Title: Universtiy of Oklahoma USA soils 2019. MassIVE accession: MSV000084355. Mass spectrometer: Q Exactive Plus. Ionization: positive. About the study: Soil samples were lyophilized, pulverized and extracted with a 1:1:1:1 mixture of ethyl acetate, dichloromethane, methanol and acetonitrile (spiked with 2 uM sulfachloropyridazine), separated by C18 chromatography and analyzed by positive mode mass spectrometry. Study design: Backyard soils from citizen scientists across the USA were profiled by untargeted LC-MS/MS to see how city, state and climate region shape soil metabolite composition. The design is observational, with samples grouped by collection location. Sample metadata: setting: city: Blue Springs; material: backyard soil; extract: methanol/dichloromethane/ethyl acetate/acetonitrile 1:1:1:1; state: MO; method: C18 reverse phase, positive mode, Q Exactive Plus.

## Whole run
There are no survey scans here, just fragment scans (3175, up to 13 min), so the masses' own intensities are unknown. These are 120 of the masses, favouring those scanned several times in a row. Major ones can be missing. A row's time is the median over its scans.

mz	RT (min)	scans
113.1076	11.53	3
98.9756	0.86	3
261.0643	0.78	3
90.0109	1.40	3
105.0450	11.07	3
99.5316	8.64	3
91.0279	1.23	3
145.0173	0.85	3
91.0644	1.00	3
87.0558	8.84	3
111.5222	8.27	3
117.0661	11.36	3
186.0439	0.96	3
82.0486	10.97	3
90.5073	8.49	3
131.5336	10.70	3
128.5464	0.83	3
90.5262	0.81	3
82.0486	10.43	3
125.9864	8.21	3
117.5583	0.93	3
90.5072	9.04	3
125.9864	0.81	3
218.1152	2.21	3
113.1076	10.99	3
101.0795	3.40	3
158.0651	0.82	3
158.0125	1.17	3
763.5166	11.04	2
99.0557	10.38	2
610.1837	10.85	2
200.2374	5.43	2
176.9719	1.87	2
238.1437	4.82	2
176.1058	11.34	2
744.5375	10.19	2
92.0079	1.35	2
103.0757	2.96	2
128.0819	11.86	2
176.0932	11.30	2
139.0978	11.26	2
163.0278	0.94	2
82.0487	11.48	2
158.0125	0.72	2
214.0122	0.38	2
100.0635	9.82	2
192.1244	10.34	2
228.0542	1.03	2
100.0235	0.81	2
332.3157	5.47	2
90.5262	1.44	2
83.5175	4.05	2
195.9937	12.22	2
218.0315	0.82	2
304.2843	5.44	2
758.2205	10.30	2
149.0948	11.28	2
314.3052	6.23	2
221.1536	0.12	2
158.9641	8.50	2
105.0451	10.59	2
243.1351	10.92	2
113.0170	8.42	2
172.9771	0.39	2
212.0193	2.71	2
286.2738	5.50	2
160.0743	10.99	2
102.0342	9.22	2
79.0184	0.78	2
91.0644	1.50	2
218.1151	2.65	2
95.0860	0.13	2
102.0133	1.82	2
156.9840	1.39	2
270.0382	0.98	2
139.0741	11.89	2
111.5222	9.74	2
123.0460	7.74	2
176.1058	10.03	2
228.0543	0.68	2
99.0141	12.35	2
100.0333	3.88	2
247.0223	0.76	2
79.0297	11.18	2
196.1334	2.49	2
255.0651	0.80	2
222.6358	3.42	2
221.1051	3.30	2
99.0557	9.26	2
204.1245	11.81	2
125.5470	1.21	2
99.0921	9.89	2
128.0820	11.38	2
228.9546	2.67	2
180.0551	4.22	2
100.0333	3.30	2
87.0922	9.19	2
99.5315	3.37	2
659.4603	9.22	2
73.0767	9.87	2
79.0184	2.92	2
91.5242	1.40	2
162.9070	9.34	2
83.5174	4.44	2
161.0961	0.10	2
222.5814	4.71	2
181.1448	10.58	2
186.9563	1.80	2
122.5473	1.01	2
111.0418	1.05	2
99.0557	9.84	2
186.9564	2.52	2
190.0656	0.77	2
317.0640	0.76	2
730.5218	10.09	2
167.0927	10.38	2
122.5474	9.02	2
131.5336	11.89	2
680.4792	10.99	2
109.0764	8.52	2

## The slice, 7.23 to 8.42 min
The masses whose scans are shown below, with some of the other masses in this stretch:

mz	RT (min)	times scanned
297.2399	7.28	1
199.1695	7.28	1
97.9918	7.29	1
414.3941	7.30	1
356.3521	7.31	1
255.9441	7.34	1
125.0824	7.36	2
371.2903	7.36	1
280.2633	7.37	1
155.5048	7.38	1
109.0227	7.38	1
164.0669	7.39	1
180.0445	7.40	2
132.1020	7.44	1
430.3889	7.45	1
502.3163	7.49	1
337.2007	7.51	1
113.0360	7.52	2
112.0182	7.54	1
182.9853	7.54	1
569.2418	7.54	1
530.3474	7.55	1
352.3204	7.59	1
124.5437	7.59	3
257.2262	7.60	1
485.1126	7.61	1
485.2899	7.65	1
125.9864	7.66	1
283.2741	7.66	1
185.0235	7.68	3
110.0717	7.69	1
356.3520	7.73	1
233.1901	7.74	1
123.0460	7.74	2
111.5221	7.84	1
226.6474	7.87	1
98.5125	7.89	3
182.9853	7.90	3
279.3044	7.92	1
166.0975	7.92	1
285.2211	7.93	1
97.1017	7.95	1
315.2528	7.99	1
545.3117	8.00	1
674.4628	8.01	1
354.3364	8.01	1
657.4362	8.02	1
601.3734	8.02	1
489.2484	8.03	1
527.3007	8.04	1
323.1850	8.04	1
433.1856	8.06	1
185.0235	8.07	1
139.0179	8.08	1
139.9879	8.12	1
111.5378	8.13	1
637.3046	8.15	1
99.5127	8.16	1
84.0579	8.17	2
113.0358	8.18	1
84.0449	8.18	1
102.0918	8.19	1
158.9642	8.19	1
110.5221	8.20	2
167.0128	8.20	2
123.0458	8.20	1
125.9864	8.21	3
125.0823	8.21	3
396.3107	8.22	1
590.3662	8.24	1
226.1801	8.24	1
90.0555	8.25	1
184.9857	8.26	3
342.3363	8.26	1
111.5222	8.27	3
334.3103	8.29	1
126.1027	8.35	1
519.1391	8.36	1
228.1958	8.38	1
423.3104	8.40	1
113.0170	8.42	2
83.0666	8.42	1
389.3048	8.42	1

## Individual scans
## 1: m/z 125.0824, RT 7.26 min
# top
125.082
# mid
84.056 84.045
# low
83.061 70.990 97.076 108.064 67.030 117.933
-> Fragments with one fitting formula: 97.076 C5H9N2+, 84.045 C4H6NO+, 83.061 C4H7N2+, 67.030 C3H3N2+. Possible markers: 84.045 (glutamate or glutamine fragment). No formula scored well. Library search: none.

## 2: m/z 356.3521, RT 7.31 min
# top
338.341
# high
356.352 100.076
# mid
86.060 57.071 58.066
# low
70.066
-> Ion C22H46NO2+, likely [M+H]+ of C22H45NO2; structure open.
Assigned peaks:
57.071 = C4H9+
58.066 = C3H8N+
70.066 = C4H8N+
86.060 = C4H8NO+
100.076 = C5H10NO+
338.341 = C22H44NO+ loss of H2O
356.352 = precursor

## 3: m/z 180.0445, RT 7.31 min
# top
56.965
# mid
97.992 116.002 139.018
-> Likely calcium adduct ion: CaC6H10N3O+.

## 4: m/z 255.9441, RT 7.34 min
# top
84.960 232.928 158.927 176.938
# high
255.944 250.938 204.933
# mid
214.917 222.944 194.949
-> Reads as inorganic or metal-containing ion.

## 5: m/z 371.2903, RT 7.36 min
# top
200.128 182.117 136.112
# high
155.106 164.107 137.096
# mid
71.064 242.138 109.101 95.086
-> The ion is C20H39N2O4+.
Assigned peaks:
95.086 = C7H11+
109.101 = C8H13+
136.112 = C9H14N+
137.096 = C9H13O+
155.106 = C9H15O2+
164.107 = C10H14NO+
182.117 = C10H16NO2+
200.128 = C10H18NO3+
242.138 = C12H20NO4+

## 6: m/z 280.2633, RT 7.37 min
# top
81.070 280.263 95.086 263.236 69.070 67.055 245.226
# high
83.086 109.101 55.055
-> The ion is C18H34NO+.
Assigned peaks:
55.055 = C4H7+
67.055 = C5H7+
69.070 = C5H9+
81.070 = C6H9+
83.086 = C6H11+
95.086 = C7H11+
109.101 = C8H13+
245.226 = C18H29+ loss of H2O + NH3
263.236 = C18H31O+ loss of NH3
280.263 = precursor

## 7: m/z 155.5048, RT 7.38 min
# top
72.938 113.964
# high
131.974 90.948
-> Reads as inorganic or metal-containing ion.

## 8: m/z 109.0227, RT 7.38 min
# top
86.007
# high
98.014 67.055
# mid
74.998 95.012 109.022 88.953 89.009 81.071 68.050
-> No formula scored well. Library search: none.

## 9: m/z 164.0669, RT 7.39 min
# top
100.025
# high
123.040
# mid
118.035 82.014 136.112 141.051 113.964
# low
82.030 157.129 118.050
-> Likely magnesium adduct ion: MgC6H10N3O+.

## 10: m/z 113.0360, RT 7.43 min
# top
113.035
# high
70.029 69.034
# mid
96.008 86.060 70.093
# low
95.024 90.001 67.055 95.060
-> Tentatively Uracil, O=c1cc[nH]c(=O)[nH]1 (C4H4N2O2, [M+H]+).
Assigned peaks:
70.029 = C3H4NO+ loss of HNCO
95.024 = C4H3N2O+ loss of H2O
96.008 = C4H2NO2+ loss of NH3
113.035 = precursor
Candidates for C4H4N2O2 [M+H]+, with the chance of each:
Uracil, O=c1cc[nH]c(=O)[nH]1 52%
none of these 48%

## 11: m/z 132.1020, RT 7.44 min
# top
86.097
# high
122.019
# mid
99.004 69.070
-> Ion C6H14NO2+, likely [M+H]+ of C6H13NO2; structure open.
Assigned peaks:
69.070 = C5H9+ loss of CH5NO2
86.097 = C5H12N+ loss of CH2O2
Candidates for C6H13NO2 [M+H]+, with the chance of each:
Leucine, CC(C)CC(N)C(=O)O 30%
Isoleucine, CCC(C)C(N)C(=O)O 13%
Norleucine, CCCCC(N)C(=O)O 3%
none of these 54%

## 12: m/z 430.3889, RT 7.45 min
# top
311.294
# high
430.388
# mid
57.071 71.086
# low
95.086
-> The ion is C25H52NO4+.
Assigned peaks:
57.071 = C4H9+
71.086 = C5H11+
95.086 = C7H11+
311.294 = C20H39O2+
430.388 = precursor
Candidates for C25H52NO4 [M]+, with the chance of each:
bis(2-hydroxyethyl)-methyl-(2-octadecanoyloxyethyl)azanium, CCCCCCCCCCCCCCCCCC(=O)OCC[N+](C)(CCO)CCO 36%
none of these 64%

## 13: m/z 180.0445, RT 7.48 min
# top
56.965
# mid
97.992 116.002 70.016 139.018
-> Likely calcium adduct ion: CaC6H10N3O+.

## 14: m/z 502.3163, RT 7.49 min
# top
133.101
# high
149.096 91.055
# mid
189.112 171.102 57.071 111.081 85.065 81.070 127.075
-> [M+NH4]+ of C29H40O6; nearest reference CCCc1ccc(C2OC(C(O)CO)C3OC(c4ccc(CCC)cc4)OC(CCC)C3O2)cc1, or a close isomer.
Assigned peaks:
85.065 = C5H9O+
91.055 = C7H7+
133.101 = C10H13+
149.096 = C10H13O+
171.102 = C9H15O3+
189.112 = C9H17O4+

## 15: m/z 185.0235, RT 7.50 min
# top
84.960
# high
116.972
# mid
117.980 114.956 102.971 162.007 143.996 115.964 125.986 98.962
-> Reads as inorganic or metal-containing ion.

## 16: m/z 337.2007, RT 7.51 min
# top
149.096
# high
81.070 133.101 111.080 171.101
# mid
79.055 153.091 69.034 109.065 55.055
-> Ion C19H29O5+, likely [M+H]+ of C19H28O5; structure open.
Assigned peaks:
55.055 = C4H7+
69.034 = C4H5O+
79.055 = C6H7+
81.070 = C6H9+
109.065 = C7H9O+
111.080 = C7H11O+
133.101 = C10H13+
149.096 = C10H13O+
153.091 = C9H13O2+
171.101 = C9H15O3+

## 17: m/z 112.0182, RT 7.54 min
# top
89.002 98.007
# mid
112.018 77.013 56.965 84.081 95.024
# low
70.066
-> No formula scored well. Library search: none.

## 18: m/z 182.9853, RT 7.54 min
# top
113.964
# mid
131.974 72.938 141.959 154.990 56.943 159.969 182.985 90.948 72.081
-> Reads as inorganic or metal-containing ion.

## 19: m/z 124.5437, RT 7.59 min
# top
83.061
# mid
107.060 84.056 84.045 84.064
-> No formula scored well. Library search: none.

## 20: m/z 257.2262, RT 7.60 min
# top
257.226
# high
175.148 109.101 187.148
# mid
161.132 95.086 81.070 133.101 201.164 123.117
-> The ion is C19H29+.
Assigned peaks:
81.070 = C6H9+
95.086 = C7H11+
109.101 = C8H13+
123.117 = C9H15+
133.101 = C10H13+
161.132 = C12H17+ loss of C7H12
175.148 = C13H19+ loss of C6H10
187.148 = C14H19+ loss of C5H10
201.164 = C15H21+ loss of C4H8
257.226 = precursor

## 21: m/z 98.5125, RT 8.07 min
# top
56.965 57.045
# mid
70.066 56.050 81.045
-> No formula scored well. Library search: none.

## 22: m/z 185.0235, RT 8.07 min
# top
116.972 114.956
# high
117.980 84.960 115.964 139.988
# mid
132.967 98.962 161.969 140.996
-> Reads as inorganic or metal-containing ion.

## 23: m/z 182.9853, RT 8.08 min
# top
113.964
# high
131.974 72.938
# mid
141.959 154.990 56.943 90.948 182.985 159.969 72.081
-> Reads as inorganic or metal-containing ion.

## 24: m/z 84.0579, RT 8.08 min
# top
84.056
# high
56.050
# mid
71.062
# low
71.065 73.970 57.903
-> Fragments with one fitting formula: 56.050 C3H6N+. No formula scored well. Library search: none.

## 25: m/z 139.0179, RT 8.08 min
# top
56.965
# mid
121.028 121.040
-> Likely calcium adduct ion: CaC4H7N2O+. This scan alone may not settle the call.

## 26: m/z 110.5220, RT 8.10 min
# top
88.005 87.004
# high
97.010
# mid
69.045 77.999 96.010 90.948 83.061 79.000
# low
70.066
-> No formula scored well. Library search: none.

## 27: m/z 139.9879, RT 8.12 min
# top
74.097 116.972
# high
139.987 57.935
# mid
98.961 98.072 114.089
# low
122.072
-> Reads as inorganic or metal-containing ion. This scan alone may not settle the call.

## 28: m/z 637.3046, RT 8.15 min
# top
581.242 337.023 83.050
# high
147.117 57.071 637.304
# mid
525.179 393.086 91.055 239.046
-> Best ion formula, uncertain: C33H51O8P2+.
Assigned peaks:
57.071 = C4H9+
83.050 = C5H7O+
91.055 = C7H7+
147.117 = C11H15+
393.086 = C15H23O8P2+
525.179 = C25H35O8P2+
581.242 = C29H43O8P2+ loss of C4H8
637.304 = precursor
Candidates for C33H50O8P2 [M+H]+, with the chance of each:
CC(C)(C)c1ccc(OP2(=O)OCC3(CO2)COP(=O)(Oc2ccc(C(C)(C)C)cc2C(C)(C)C)OC3)c(C(C)(C)C)c1 49%
none of these 51%

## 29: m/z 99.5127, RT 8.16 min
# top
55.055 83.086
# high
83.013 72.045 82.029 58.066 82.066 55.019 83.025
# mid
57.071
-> No formula scored well. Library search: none.

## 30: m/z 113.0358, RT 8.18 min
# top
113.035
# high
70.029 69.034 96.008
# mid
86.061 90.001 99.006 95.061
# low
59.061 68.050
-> Tentatively Uracil, O=c1cc[nH]c(=O)[nH]1 (C4H4N2O2, [M+H]+).
Assigned peaks:
70.029 = C3H4NO+ loss of HNCO
96.008 = C4H2NO2+ loss of NH3
113.035 = precursor
Candidates for C4H4N2O2 [M+H]+, with the chance of each:
Uracil, O=c1cc[nH]c(=O)[nH]1 68%
none of these 32%

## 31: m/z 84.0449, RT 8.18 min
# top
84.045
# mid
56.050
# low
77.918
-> Ion C4H6NO+, likely [M+H]+ of C4H5NO; structure open.
Assigned peaks:
56.050 = C3H6N+ loss of CO
84.045 = precursor

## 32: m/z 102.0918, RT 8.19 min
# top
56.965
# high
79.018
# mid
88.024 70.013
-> Best ion formula, uncertain: C5H12NO+. This ion alone may not settle the call. Some main peaks are unassigned, so the spectrum may be mixed.

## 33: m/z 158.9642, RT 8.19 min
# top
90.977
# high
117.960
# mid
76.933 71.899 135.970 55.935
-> Reads as salt cluster ion.

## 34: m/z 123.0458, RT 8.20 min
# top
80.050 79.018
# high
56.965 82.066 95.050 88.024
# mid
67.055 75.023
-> Fragments with one fitting formula: 79.018 C5H3O+, 67.055 C5H7+. No formula scored well. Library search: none.

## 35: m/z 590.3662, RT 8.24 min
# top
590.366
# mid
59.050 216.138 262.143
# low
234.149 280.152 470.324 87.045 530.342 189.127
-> Fragments with one fitting formula: 87.045 C4H7O2+, 59.050 C3H7O+. Candidate ion formulas, none certain: C31H53NNaO8+, score 0.33. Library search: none.

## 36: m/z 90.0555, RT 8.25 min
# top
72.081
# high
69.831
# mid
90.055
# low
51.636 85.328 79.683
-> Best ion formula, uncertain: C3H8NO2+. This scan alone may not settle the call. Some main peaks are unassigned, so the spectrum may be mixed.

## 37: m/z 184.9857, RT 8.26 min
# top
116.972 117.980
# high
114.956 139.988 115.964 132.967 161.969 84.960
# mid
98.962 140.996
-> Reads as inorganic or metal-containing ion.

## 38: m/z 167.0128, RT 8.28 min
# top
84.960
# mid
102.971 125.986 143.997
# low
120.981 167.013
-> Likely calcium adduct ion: CaC5H7N2O2+.

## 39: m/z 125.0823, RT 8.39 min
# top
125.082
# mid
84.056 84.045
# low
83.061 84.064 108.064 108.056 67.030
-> Fragments with one fitting formula: 84.045 C4H6NO+, 83.061 C4H7N2+. Possible markers: 84.045 (glutamate or glutamine fragment). No formula scored well. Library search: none.

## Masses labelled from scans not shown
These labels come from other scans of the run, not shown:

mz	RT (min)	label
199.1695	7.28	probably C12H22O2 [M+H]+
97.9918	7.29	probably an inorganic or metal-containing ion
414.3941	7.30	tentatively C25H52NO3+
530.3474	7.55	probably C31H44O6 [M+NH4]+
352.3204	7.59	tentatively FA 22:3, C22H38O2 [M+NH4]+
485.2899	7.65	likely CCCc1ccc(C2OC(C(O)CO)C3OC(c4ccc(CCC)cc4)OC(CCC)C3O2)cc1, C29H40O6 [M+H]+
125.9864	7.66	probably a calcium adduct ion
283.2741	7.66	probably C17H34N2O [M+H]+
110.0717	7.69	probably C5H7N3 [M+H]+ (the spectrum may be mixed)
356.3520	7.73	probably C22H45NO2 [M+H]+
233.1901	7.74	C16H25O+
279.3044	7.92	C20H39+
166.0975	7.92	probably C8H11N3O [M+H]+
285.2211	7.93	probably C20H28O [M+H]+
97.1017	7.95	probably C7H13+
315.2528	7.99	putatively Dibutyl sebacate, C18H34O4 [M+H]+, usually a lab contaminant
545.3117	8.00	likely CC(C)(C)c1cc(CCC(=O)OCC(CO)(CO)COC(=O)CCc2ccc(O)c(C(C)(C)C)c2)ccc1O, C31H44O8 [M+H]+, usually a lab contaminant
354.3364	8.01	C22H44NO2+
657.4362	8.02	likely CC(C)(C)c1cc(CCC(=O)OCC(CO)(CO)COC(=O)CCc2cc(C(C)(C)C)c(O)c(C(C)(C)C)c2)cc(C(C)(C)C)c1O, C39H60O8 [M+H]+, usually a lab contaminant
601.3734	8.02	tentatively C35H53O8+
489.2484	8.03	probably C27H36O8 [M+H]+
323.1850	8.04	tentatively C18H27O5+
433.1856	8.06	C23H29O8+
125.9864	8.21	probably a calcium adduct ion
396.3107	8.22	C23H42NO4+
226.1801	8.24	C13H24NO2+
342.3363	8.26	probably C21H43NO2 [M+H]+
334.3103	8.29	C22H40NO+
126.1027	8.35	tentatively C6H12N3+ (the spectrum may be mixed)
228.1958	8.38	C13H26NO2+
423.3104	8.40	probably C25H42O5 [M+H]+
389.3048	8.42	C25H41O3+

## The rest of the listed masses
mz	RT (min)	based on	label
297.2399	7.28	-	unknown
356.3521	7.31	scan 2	probably C22H45NO2 [M+H]+
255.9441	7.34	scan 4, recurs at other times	probably an inorganic or metal-containing ion (perhaps background, or a peak's tail)
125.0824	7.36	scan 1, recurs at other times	unknown (perhaps background, or a peak's tail)
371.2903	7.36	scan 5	C20H39N2O4+
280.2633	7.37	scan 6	C18H34NO+
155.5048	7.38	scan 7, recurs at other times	probably an inorganic or metal-containing ion (perhaps background, or a peak's tail)
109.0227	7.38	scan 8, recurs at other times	unknown (perhaps background, or a peak's tail)
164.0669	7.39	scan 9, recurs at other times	probably a magnesium adduct ion (perhaps background, or a peak's tail)
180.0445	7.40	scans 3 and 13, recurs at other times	probably a calcium adduct ion (perhaps background, or a peak's tail)
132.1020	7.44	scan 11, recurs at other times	probably C6H13NO2 [M+H]+ (perhaps background, or a peak's tail)
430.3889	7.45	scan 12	C25H52NO4+
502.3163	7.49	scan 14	tentatively CCCc1ccc(C2OC(C(O)CO)C3OC(c4ccc(CCC)cc4)OC(CCC)C3O2)cc1 or an isomer, C29H40O6 [M+NH4]+
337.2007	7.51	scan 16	probably C19H28O5 [M+H]+
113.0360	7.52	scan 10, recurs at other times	tentatively Uracil, C4H4N2O2 [M+H]+ (perhaps background, or a peak's tail)
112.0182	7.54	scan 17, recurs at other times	unknown (perhaps background, or a peak's tail)
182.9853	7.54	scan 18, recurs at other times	probably an inorganic or metal-containing ion (perhaps background, or a peak's tail)
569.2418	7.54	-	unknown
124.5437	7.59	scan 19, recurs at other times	unknown (perhaps background, or a peak's tail)
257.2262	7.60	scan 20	C19H29+
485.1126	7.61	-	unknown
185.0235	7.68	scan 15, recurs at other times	probably an inorganic or metal-containing ion (perhaps background, or a peak's tail)
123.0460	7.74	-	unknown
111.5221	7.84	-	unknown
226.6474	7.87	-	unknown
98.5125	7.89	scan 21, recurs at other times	unknown (perhaps background, or a peak's tail)
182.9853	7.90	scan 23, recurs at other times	probably an inorganic or metal-containing ion (perhaps background, or a peak's tail)
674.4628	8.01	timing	probably [M+NH4]+ of the molecule that gives 657.4362 (C39H60O8), usually a lab contaminant
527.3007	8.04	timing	probably [M+H-H2O]+ of the molecule that gives 545.3117 (C31H44O8), usually a lab contaminant
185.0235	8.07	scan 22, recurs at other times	probably an inorganic or metal-containing ion (perhaps background, or a peak's tail)
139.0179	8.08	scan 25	probably a calcium adduct ion
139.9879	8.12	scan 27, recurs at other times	probably an inorganic or metal-containing ion (perhaps background, or a peak's tail)
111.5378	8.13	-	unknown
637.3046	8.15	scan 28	tentatively C33H51O8P2+
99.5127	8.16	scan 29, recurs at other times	unknown (perhaps background, or a peak's tail)
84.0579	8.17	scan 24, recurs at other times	unknown (perhaps background, or a peak's tail)
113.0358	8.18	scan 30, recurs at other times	tentatively Uracil, C4H4N2O2 [M+H]+ (perhaps background, or a peak's tail)
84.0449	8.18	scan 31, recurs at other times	probably C4H5NO [M+H]+ (perhaps background, or a peak's tail)
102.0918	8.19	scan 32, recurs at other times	tentatively C5H12NO+ (the spectrum may be mixed) (perhaps background, or a peak's tail)
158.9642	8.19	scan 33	probably a salt cluster ion
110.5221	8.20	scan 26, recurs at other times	unknown (perhaps background, or a peak's tail)
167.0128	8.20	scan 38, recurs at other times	probably a calcium adduct ion (perhaps background, or a peak's tail)
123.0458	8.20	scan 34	unknown
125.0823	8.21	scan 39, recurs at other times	unknown (perhaps background, or a peak's tail)
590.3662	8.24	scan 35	unknown
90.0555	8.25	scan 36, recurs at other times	tentatively C3H8NO2+ (the spectrum may be mixed) (perhaps background, or a peak's tail)
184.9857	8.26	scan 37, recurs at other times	probably an inorganic or metal-containing ion (perhaps background, or a peak's tail)
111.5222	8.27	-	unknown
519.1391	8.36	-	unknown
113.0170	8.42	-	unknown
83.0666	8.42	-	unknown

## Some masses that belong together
- At 8.00 min, 2 masses probably come from one molecule, likely CC(C)(C)c1cc(CCC(=O)OCC(CO)(CO)COC(=O)CCc2ccc(O)c(C(C)(C)C)c2)ccc1O (C31H44O8), usually a lab contaminant: 545.3117 [M+H]+ and 527.3007 [M+H-H2O]+.
- At 8.02 min, 2 masses probably come from one molecule, likely CC(C)(C)c1cc(CCC(=O)OCC(CO)(CO)COC(=O)CCc2cc(C(C)(C)C)c(O)c(C(C)(C)C)c2)cc(C(C)(C)C)c1O (C39H60O8), usually a lab contaminant: 657.4362 [M+H]+ and 674.4628 [M+NH4]+.